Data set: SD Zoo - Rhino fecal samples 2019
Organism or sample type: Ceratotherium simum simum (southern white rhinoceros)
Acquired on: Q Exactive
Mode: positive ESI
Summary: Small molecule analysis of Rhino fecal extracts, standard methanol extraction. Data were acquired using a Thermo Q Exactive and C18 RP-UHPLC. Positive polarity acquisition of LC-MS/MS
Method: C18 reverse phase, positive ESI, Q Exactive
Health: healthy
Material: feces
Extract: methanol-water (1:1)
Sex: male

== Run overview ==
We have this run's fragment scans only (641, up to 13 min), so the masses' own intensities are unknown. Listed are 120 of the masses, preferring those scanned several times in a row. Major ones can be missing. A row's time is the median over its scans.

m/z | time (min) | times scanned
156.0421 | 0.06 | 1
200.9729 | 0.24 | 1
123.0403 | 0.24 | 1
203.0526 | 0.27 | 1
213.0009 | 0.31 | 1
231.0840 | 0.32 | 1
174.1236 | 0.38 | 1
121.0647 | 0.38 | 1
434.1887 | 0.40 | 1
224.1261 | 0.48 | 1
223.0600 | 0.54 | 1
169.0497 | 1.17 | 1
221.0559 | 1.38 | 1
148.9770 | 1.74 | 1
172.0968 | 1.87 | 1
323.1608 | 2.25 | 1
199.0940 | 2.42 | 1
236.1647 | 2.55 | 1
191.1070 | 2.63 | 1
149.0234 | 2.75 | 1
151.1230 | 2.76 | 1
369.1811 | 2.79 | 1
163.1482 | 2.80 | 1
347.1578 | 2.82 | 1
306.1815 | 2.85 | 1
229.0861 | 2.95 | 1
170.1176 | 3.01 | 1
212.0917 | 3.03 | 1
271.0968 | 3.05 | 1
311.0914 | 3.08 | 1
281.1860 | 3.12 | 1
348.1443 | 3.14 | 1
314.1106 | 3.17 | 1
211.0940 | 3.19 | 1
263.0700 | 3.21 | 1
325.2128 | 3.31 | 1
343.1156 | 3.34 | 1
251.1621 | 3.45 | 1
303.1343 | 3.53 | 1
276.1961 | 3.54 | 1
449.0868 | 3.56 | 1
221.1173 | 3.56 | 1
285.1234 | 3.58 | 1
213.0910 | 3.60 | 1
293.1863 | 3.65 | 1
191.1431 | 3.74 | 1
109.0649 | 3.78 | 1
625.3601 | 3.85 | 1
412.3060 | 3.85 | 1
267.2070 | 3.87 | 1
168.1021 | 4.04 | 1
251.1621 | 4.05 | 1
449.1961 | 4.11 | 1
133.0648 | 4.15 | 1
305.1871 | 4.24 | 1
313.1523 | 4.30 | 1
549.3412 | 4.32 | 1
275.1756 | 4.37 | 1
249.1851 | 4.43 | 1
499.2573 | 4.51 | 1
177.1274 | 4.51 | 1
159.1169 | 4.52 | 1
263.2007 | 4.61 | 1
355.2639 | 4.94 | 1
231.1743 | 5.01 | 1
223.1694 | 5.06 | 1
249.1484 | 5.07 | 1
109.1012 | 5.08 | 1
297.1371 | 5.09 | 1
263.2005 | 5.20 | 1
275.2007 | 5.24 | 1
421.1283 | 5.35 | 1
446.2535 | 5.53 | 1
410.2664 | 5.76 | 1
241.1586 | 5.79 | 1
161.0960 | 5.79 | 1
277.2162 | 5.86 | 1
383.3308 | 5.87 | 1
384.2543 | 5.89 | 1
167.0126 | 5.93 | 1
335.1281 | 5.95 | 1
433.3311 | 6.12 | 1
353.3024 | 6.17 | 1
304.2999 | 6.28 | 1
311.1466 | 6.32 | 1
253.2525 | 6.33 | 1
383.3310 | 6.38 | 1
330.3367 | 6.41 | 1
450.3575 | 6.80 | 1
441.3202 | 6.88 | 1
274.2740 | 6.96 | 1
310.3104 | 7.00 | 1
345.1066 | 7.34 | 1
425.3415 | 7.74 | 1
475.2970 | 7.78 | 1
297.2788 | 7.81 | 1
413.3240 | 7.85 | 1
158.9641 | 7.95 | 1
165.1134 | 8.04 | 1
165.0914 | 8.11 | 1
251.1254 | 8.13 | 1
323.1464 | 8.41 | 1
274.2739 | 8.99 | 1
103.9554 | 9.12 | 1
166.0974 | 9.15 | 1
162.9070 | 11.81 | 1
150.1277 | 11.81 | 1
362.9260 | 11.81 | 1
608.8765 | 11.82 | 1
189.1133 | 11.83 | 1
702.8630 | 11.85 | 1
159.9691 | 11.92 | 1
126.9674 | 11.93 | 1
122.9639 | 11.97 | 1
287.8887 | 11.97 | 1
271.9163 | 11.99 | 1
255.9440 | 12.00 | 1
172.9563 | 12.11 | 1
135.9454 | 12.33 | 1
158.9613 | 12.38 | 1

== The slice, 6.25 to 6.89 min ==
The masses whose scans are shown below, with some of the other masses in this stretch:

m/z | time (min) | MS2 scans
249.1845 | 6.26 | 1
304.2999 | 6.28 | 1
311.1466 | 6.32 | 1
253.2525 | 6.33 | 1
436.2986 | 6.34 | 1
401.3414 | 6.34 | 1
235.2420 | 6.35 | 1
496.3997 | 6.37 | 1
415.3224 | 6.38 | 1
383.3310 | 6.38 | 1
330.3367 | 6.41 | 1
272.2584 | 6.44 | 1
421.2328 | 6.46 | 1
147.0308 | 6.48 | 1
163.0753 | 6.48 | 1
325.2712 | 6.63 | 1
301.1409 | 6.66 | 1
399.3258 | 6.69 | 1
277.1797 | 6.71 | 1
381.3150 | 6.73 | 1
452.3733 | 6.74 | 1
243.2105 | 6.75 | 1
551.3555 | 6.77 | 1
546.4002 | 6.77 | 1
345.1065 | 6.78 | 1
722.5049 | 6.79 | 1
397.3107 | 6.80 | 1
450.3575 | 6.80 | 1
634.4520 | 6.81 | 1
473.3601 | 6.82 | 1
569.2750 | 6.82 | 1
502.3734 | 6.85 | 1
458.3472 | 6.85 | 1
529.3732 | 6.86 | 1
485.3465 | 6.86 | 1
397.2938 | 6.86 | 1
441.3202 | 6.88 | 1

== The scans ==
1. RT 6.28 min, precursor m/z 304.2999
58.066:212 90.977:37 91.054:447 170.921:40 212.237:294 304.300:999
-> Benzododecinium, CCCCCCCCCCCC[N+](C)(C)Cc1ccccc1 or a close isomer (C21H38N, [M]+). Likely class: Benzene and substituted derivatives.
Fragment ions: m/z 58.066 C3H8N+ | m/z 91.054 C7H7+ | m/z 212.237 C14H30N+ | m/z 304.300 precursor

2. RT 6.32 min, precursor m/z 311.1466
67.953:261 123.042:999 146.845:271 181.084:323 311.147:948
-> The ion is C14H24NaO6+.
Fragment ions: m/z 123.042 C5H8NaO2+ | m/z 181.084 C8H14NaO3+ | m/z 311.147 precursor
Possible structures for C14H24O6 [M+Na]+ (probability): triethyl pentane-1,3,5-tricarboxylate, CCOC(=O)CCC(CCC(=O)OCC)C(=O)OCC (0.14) | other (0.86)

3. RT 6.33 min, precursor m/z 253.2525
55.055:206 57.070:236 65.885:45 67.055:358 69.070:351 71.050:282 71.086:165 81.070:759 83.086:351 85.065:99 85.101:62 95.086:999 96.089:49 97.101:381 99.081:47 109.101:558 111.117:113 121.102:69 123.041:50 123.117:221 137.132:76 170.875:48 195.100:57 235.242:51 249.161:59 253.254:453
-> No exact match. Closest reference: FOH 18:2 ([M+H]+ 267.2682), shifted by -14.0157 (-CH2). So [M+H]+ of C17H32O. Likely change: one CH2 fewer (demethylated form or lower homolog). The scaffold is a hypothesis.
Fragment ions: m/z 55.055 C4H7+ | m/z 57.070 C4H9+ | m/z 67.055 C5H7+ | m/z 69.070 C5H9+ | m/z 71.050 C4H7O+ | m/z 71.086 C5H11+ | m/z 81.070 C6H9+ | m/z 83.086 C6H11+ | m/z 85.101 C6H13+ | m/z 95.086 C7H11+ | m/z 97.101 C7H13+ | m/z 109.101 C8H13+ | m/z 111.117 C8H15+ | m/z 123.117 C9H15+ | m/z 137.132 C10H17+ | m/z 235.242 C17H31+ | m/z 253.254 precursor

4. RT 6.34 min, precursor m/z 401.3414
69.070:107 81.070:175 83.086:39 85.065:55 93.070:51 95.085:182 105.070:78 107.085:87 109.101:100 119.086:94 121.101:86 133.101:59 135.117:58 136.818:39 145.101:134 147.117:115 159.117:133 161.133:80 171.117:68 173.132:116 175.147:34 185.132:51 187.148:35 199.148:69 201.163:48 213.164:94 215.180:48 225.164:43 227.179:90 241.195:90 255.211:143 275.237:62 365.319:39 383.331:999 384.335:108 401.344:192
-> The ion is C27H45O2+.
Fragment ions: m/z 69.070 C5H9+ | m/z 81.070 C6H9+ | m/z 85.065 C5H9O+ | m/z 93.070 C7H9+ | m/z 95.085 C7H11+ | m/z 105.070 C8H9+ | m/z 107.085 C8H11+ | m/z 109.101 C8H13+ | m/z 119.086 C9H11+ | m/z 121.101 C9H13+ | m/z 133.101 C10H13+ | m/z 135.117 C10H15+ | m/z 145.101 C11H13+ | m/z 147.117 C11H15+ | m/z 159.117 C12H15+ | m/z 161.133 C12H17+ | m/z 171.117 C13H15+ | m/z 173.132 C13H17+ | m/z 185.132 C14H17+ | m/z 199.148 C15H19+ | m/z 201.163 C15H21+ | m/z 213.164 C16H21+ | m/z 215.180 C16H23+ | m/z 227.179 C17H23+ | m/z 241.195 C18H25+ | m/z 255.211 C19H27+ | m/z 275.237 C19H31O+ | m/z 383.331 C27H43O+ | m/z 401.344 precursor

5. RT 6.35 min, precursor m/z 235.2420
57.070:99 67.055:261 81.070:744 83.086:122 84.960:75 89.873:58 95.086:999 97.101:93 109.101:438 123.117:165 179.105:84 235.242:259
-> Comes out with scan 3, and the two masses fit one molecule, C17H32O, as [M+H]+ there and [M+H-H2O]+ here. That would make the ion C17H31+.
Fragment ions: m/z 57.070 C4H9+ | m/z 67.055 C5H7+ | m/z 81.070 C6H9+ | m/z 83.086 C6H11+ | m/z 95.086 C7H11+ | m/z 97.101 C7H13+ | m/z 109.101 C8H13+ | m/z 123.117 C9H15+ | m/z 235.242 precursor
Possible structures (probability): heptadeca-8,10-dien-7-ol, CCCCCCC=CC=CC(O)CCCCCC as [M+H-H2O]+ (0.07) | heptadeca-9,11-dien-8-ol, CCCCCC=CC=CC(O)CCCCCCC as [M+H-H2O]+ (0.07) | heptadeca-7,9-dien-6-ol, CCCCCCCC=CC=CC(O)CCCCC as [M+H-H2O]+ (0.07) | 3Z,6Z,9Z-Heptadecatriene, CCC=CCC=CCC=CCCCCCCC as [M+H]+ (0.07) | other (0.72)

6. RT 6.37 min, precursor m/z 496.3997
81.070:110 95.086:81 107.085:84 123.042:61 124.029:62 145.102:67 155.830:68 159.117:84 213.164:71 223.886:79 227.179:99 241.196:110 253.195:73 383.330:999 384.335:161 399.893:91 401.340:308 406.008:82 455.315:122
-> Ion C29H54NO5+, likely [M+NH4]+ of C29H50O5; structure open. Likely class: Steroids and steroid derivatives.
Fragment ions: m/z 81.070 C6H9+ | m/z 95.086 C7H11+ | m/z 107.085 C8H11+ | m/z 145.102 C11H13+ | m/z 159.117 C12H15+ | m/z 213.164 C16H21+ | m/z 227.179 C17H23+ | m/z 241.196 C18H25+ | m/z 253.195 C19H25+ | m/z 383.330 C27H43O+

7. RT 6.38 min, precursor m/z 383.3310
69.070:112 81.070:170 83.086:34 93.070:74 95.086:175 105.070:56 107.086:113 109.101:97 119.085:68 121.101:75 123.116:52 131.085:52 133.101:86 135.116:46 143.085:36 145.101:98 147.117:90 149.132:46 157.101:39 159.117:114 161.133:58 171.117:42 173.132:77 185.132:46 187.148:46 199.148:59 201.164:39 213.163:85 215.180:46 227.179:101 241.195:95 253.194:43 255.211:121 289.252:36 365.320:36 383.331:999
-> The ion is C27H43O+. Likely class: Steroids and steroid derivatives.
Fragment ions: m/z 69.070 C5H9+ | m/z 81.070 C6H9+ | m/z 83.086 C6H11+ | m/z 93.070 C7H9+ | m/z 95.086 C7H11+ | m/z 105.070 C8H9+ | m/z 107.086 C8H11+ | m/z 109.101 C8H13+ | m/z 119.085 C9H11+ | m/z 121.101 C9H13+ | m/z 123.116 C9H15+ | m/z 131.085 C10H11+ | m/z 133.101 C10H13+ | m/z 135.116 C10H15+ | m/z 143.085 C11H11+ | m/z 145.101 C11H13+ | m/z 147.117 C11H15+ | m/z 149.132 C11H17+ | m/z 157.101 C12H13+ | m/z 159.117 C12H15+ | m/z 161.133 C12H17+ | m/z 171.117 C13H15+ | m/z 173.132 C13H17+ | m/z 185.132 C14H17+ | m/z 187.148 C14H19+ | m/z 199.148 C15H19+ | m/z 201.164 C15H21+ | m/z 213.163 C16H21+ | m/z 215.180 C16H23+ | m/z 227.179 C17H23+ | m/z 241.195 C18H25+ | m/z 253.194 C19H25+ | m/z 255.211 C19H27+ | m/z 289.252 C20H33O+ | m/z 365.320 C27H41+ | m/z 383.331 precursor

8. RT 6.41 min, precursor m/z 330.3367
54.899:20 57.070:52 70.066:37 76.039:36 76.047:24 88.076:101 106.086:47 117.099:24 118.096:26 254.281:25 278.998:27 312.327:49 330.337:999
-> The ion is C20H44NO2+.
Fragment ions: m/z 57.070 C4H9+ | m/z 312.327 C20H42NO+ | m/z 330.337 precursor

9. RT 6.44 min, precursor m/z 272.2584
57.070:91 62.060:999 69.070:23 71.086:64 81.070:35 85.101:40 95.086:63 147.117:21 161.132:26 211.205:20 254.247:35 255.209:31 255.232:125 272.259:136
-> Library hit: Myristoyl Ethanolamide; C16H33NO2; [M+H]+; C(CC)CCCCCCCCCCC(=O)NCCO. The spectrum does not place double bonds or branches.
Fragment ions: m/z 57.070 C4H9+ | m/z 62.060 C2H8NO+ | m/z 69.070 C5H9+ | m/z 71.086 C5H11+ | m/z 81.070 C6H9+ | m/z 85.101 C6H13+ | m/z 95.086 C7H11+ | m/z 254.247 C16H32NO+ | m/z 272.259 precursor

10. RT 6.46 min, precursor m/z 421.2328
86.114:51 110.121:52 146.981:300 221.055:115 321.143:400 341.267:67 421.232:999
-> Ion C18H39NaO7P+, likely [M+Na]+ of C18H39O7P; structure open. Likely class: Organic phosphoric acids and derivatives.
Fragment ions: m/z 146.981 C2H5NaO4P+ | m/z 221.055 C6H15NaO5P+ | m/z 321.143 C12H27NaO6P+ | m/z 341.267 C18H38NaO4+ | m/z 421.232 precursor
Possible structures for C18H39O7P [M+Na]+ (probability): Tri(butoxyethyl)phosphate, CCCCOCCOP(=O)(OCCOCCCC)OCCOCCCC (0.17) | other (0.83)

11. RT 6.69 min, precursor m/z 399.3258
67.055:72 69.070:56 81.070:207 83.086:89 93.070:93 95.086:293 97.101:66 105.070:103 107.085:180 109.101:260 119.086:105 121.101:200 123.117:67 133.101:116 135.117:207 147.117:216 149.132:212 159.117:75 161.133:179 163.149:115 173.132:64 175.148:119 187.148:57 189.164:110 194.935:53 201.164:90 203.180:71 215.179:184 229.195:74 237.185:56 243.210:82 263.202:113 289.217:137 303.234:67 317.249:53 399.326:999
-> Level 3: related to the [M+H-2H2O]+ ion of ChenoDeoxyCholic acid, CC(CCC(=O)O)C1CCC2C3C(O)CC4CC(O)CCC4(C)C3CCC12C, with +C3H6 (+42.0470 Da). Ion formula C27H43O2+. The formula is firmer than the structure.
Fragment ions: m/z 67.055 C5H7+ | m/z 81.070 C6H9+ | m/z 83.086 C6H11+ | m/z 93.070 C7H9+ | m/z 95.086 C7H11+ | m/z 97.101 C7H13+ | m/z 105.070 C8H9+ | m/z 107.085 C8H11+ | m/z 109.101 C8H13+ | m/z 119.086 C9H11+ | m/z 121.101 C9H13+ | m/z 123.117 C9H15+ | m/z 133.101 C10H13+ | m/z 135.117 C10H15+ | m/z 147.117 C11H15+ | m/z 149.132 C11H17+ | m/z 159.117 C12H15+ | m/z 161.133 C12H17+ | m/z 163.149 C12H19+ | m/z 173.132 C13H17+ | m/z 175.148 C13H19+ | m/z 187.148 C14H19+ | m/z 189.164 C14H21+ | m/z 201.164 C15H21+ | m/z 203.180 C15H23+ | m/z 215.179 C16H23+ | m/z 229.195 C17H25+ | m/z 237.185 C15H25O2+ | m/z 243.210 C18H27+ | m/z 263.202 C17H27O2+ | m/z 289.217 C19H29O2+ | m/z 399.326 precursor

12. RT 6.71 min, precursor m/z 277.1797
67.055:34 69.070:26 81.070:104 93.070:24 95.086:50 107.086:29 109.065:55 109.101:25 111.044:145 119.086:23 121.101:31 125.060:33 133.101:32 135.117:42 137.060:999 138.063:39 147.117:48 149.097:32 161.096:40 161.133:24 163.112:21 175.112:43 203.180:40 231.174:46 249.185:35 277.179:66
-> The ion is C17H25O3+.
Fragment ions: m/z 81.070 C6H9+ | m/z 95.086 C7H11+ | m/z 109.065 C7H9O+ | m/z 111.044 C6H7O2+ | m/z 135.117 C10H15+ | m/z 137.060 C8H9O2+ | m/z 147.117 C11H15+ | m/z 161.096 C11H13O+ | m/z 175.112 C12H15O+ | m/z 203.180 C15H23+ | m/z 231.174 C16H23O+ | m/z 277.179 precursor

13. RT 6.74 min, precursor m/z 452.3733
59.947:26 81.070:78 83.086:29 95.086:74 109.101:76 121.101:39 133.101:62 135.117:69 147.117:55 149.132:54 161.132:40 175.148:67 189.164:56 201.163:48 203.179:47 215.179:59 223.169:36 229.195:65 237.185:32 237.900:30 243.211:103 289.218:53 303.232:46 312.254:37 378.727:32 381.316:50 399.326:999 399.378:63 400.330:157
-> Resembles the [M+NH4]+ spectrum of ChenoDeoxyCholic acid (CC(CCC(=O)O)C1CCC2C3C(O)CC4CC(O)CCC4(C)C3CCC12C, m/z 410.3265); the precursor differs by +C3H6. Likely C27H46O4, observed as [M+NH4]+. The scaffold is a hypothesis.
Fragment ions: m/z 81.070 C6H9+ | m/z 83.086 C6H11+ | m/z 95.086 C7H11+ | m/z 109.101 C8H13+ | m/z 121.101 C9H13+ | m/z 133.101 C10H13+ | m/z 135.117 C10H15+ | m/z 147.117 C11H15+ | m/z 149.132 C11H17+ | m/z 161.132 C12H17+ | m/z 175.148 C13H19+ | m/z 189.164 C14H21+ | m/z 203.179 C15H23+ | m/z 215.179 C16H23+ | m/z 223.169 C14H23O2+ | m/z 229.195 C17H25+ | m/z 237.185 C15H25O2+ | m/z 243.211 C18H27+ | m/z 381.316 C27H41O+ | m/z 399.326 C27H43O2+

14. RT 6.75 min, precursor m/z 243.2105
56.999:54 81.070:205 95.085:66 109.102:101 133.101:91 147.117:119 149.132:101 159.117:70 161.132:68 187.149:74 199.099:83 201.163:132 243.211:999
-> The ion is C18H27+.
Fragment ions: m/z 81.070 C6H9+ | m/z 95.085 C7H11+ | m/z 109.102 C8H13+ | m/z 133.101 C10H13+ | m/z 147.117 C11H15+ | m/z 149.132 C11H17+ | m/z 159.117 C12H15+ | m/z 161.132 C12H17+ | m/z 187.149 C14H19+ | m/z 201.163 C15H21+ | m/z 243.211 precursor
Possible structures (probability): CC12CC=C3C4=C(CCCC4)CCC3C1CCC2 as [M+H]+ (0.29) | CC12CCC3C4CCCC=C4CCC3C1CCC2O as [M+H-H2O]+ (0.05) | 5-methyltetracyclo[7.5.3.01,10.04,9]heptadeca-2,7-diene, CC1CC=CC23CCCC4(C=CC12)CCCCC43 as [M+H]+ (0.05) | other (0.61)

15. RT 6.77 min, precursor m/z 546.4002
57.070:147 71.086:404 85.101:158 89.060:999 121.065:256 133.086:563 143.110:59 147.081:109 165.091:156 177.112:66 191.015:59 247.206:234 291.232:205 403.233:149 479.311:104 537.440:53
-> Ion C29H56NO8+, likely [M+NH4]+ of C29H52O8; structure open.
Fragment ions: m/z 57.070 C4H9+ | m/z 71.086 C5H11+ | m/z 85.101 C6H13+ | m/z 121.065 C8H9O+ | m/z 147.081 C10H11O+ | m/z 165.091 C10H13O2+ | m/z 247.206 C17H27O+ | m/z 291.232 C19H31O2+ | m/z 403.233 C20H35O8+
Possible structures for C29H52O8 [M+NH4]+ (probability): CCCCCCCCCc1ccc(OCCOCCOCCOCCOCCOCCOCCO)cc1 (0.49) | CCCCCCC(C)(C)c1ccc(OCCOCCOCCOCCOCCOCCOCCO)cc1 (0.06) | CCC(C)CCC(CC)c1ccc(OCCOCCOCCOCCOCCOCCOCCO)cc1 (0.05) | CC(C)CCCCCCc1ccc(OCCOCCOCCOCCOCCOCCOCCO)cc1 (0.03) | other (0.37)

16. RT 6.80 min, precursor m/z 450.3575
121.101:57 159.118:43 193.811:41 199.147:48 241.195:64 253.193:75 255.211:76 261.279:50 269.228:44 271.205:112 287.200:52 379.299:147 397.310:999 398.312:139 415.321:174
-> Ion C27H48NO4+, likely [M+NH4]+ of C27H44O4; structure open. Likely class: Steroids and steroid derivatives.
Fragment ions: m/z 121.101 C9H13+ | m/z 159.118 C12H15+ | m/z 199.147 C15H19+ | m/z 241.195 C18H25+ | m/z 379.299 C27H39O+ | m/z 397.310 C27H41O2+ | m/z 415.321 C27H43O3+
Possible structures for C27H44O4 [M+NH4]+ (probability): 3beta,7alpha-Dihydroxy-5-cholestenoate, CC(CCCC(C)C1CCC2C3C(O)C=C4CC(O)CCC4(C)C3CCC12C)C(=O)O (0.24) | CC12CCC3C(C(CCCCCCCC(=O)O)CC4CC(=O)CCC43C)C1CCC2O (0.05) | other (0.71)

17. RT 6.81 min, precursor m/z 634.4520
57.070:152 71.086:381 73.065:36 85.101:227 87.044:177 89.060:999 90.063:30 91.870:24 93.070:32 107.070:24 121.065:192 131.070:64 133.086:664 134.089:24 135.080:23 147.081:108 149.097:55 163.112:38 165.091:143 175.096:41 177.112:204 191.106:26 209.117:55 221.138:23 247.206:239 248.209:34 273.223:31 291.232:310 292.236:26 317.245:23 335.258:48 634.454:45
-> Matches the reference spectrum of Nonoxynol-9. Formula C33H60O10, ion [M+NH4]+, structure CCCCCCCCCc1ccc(OCCOCCOCCOCCOCCOCCOCCOCCOCCO)cc1. (Phenol ethers).
Fragment ions: m/z 57.070 C4H9+ | m/z 71.086 C5H11+ | m/z 85.101 C6H13+ | m/z 87.044 C4H7O2+ | m/z 89.060 C4H9O2+ | m/z 93.070 C7H9+ | m/z 107.070 C4H11O3+ | m/z 121.065 C8H9O+ | m/z 131.070 C6H11O3+ | m/z 133.086 C6H13O3+ | m/z 135.080 C9H11O+ | m/z 147.081 C10H11O+ | m/z 149.097 C10H13O+ | m/z 163.112 C11H15O+ | m/z 165.091 C10H13O2+ | m/z 175.096 C8H15O4+ | m/z 177.112 C8H17O4+ | m/z 209.117 C12H17O3+ | m/z 221.138 C10H21O5+ | m/z 247.206 C17H27O+ | m/z 291.232 C19H31O2+ | m/z 335.258 C21H35O3+ | m/z 634.454 precursor

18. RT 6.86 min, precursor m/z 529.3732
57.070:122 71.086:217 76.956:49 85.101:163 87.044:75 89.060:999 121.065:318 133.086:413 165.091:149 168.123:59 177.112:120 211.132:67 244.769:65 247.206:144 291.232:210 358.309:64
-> Ion C29H53O8+, likely [M+H]+ of C29H52O8; structure open. Likely class: Phenol ethers.
Fragment ions: m/z 57.070 C4H9+ | m/z 71.086 C5H11+ | m/z 85.101 C6H13+ | m/z 87.044 C4H7O2+ | m/z 121.065 C8H9O+ | m/z 165.091 C10H13O2+ | m/z 247.206 C17H27O+ | m/z 291.232 C19H31O2+
Possible structures for C29H52O8 [M+H]+ (probability): CCCCCCCCCc1ccc(OCCOCCOCCOCCOCCOCCOCCO)cc1 (0.43) | CCCCCCC(C)(C)c1ccc(OCCOCCOCCOCCOCCOCCOCCO)cc1 (0.05) | CCCCCCCCCc1ccccc1OCCOCCOCCOCCOCCOCCOCCO (0.03) | other (0.49)

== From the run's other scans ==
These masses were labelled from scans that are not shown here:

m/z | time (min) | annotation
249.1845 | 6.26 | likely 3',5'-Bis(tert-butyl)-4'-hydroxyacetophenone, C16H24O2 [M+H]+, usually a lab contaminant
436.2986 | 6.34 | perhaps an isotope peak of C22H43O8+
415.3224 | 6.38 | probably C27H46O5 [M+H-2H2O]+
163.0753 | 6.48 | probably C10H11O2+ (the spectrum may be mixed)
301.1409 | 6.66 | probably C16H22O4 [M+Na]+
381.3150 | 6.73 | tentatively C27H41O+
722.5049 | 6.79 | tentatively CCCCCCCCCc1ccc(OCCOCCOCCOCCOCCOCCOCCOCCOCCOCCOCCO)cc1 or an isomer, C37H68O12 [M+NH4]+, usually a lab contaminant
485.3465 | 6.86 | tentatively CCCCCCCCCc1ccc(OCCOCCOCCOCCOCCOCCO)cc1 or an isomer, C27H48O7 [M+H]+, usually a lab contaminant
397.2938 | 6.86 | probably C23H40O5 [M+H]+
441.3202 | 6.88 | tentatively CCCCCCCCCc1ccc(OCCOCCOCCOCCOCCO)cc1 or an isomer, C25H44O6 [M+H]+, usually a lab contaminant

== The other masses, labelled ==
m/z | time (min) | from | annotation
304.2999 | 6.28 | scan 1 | Benzododecinium or an isomer, C21H38N [M]+, usually a lab contaminant
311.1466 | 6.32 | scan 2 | C14H24NaO6+
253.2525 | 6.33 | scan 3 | probably C17H32O [M+H]+
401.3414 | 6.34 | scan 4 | C27H45O2+
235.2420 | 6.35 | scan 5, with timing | probably [M+H-H2O]+ of the molecule that gives 253.2525 (C17H32O)
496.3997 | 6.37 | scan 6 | probably C29H50O5 [M+NH4]+
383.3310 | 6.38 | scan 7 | C27H43O+
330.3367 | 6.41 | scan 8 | C20H44NO2+
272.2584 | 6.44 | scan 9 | putatively Myristoyl Ethanolamide or an isomer, C16H33NO2 [M+H]+
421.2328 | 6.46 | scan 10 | probably C18H39O7P [M+Na]+
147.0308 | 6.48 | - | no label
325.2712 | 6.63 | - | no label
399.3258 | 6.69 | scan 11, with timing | probably [M+H-2H2O]+ of the molecule that gives 452.3733 (C27H46O4)
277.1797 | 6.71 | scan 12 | C17H25O3+
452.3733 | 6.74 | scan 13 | probably C27H46O4 [M+NH4]+
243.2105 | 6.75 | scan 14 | C18H27+
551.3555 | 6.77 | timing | probably [M+Na]+ of the molecule that gives 546.4002 (C29H52O8), in a PEG-type series, so probably a contaminant
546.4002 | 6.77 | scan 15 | probably C29H52O8 [M+NH4]+, in a PEG-type series, so probably a contaminant
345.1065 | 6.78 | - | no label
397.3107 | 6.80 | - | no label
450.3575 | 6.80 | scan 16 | probably C27H44O4 [M+NH4]+
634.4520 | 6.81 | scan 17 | putatively Nonoxynol-9, C33H60O10 [M+NH4]+, usually a lab contaminant
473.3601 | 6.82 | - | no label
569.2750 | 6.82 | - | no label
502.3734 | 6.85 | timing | probably [M+NH4]+ of the molecule that gives 485.3465 (tentatively CCCCCCCCCc1ccc(OCCOCCOCCOCCOCCOCCO)cc1 or an isomer), usually a lab contaminant
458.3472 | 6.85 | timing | probably [M+NH4]+ of the molecule that gives 441.3202 (tentatively CCCCCCCCCc1ccc(OCCOCCOCCOCCOCCO)cc1 or an isomer), usually a lab contaminant
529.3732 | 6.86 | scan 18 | probably C29H52O8 [M+H]+

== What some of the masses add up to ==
- At 6.33 min, 2 masses probably come from one molecule, C17H32O: 253.2525 [M+H]+ and 235.2420 [M+H-H2O]+.
- At 6.74 min, 2 masses probably come from one molecule, C27H46O4: 452.3733 [M+NH4]+ and 399.3258 [M+H-2H2O]+.
- At 6.77 min, 2 masses probably come from one molecule, C29H52O8, in a PEG-type series, so probably a contaminant: 546.4002 [M+NH4]+ and 551.3555 [M+Na]+.
- At 6.86 min, 2 masses probably come from one molecule, tentatively CCCCCCCCCc1ccc(OCCOCCOCCOCCOCCOCCO)cc1 or an isomer (C27H48O7), usually a lab contaminant: 485.3465 [M+H]+ and 502.3734 [M+NH4]+.
- At 6.88 min, 2 masses probably come from one molecule, tentatively CCCCCCCCCc1ccc(OCCOCCOCCOCCOCCO)cc1 or an isomer (C25H44O6), usually a lab contaminant: 441.3202 [M+H]+ and 458.3472 [M+NH4]+.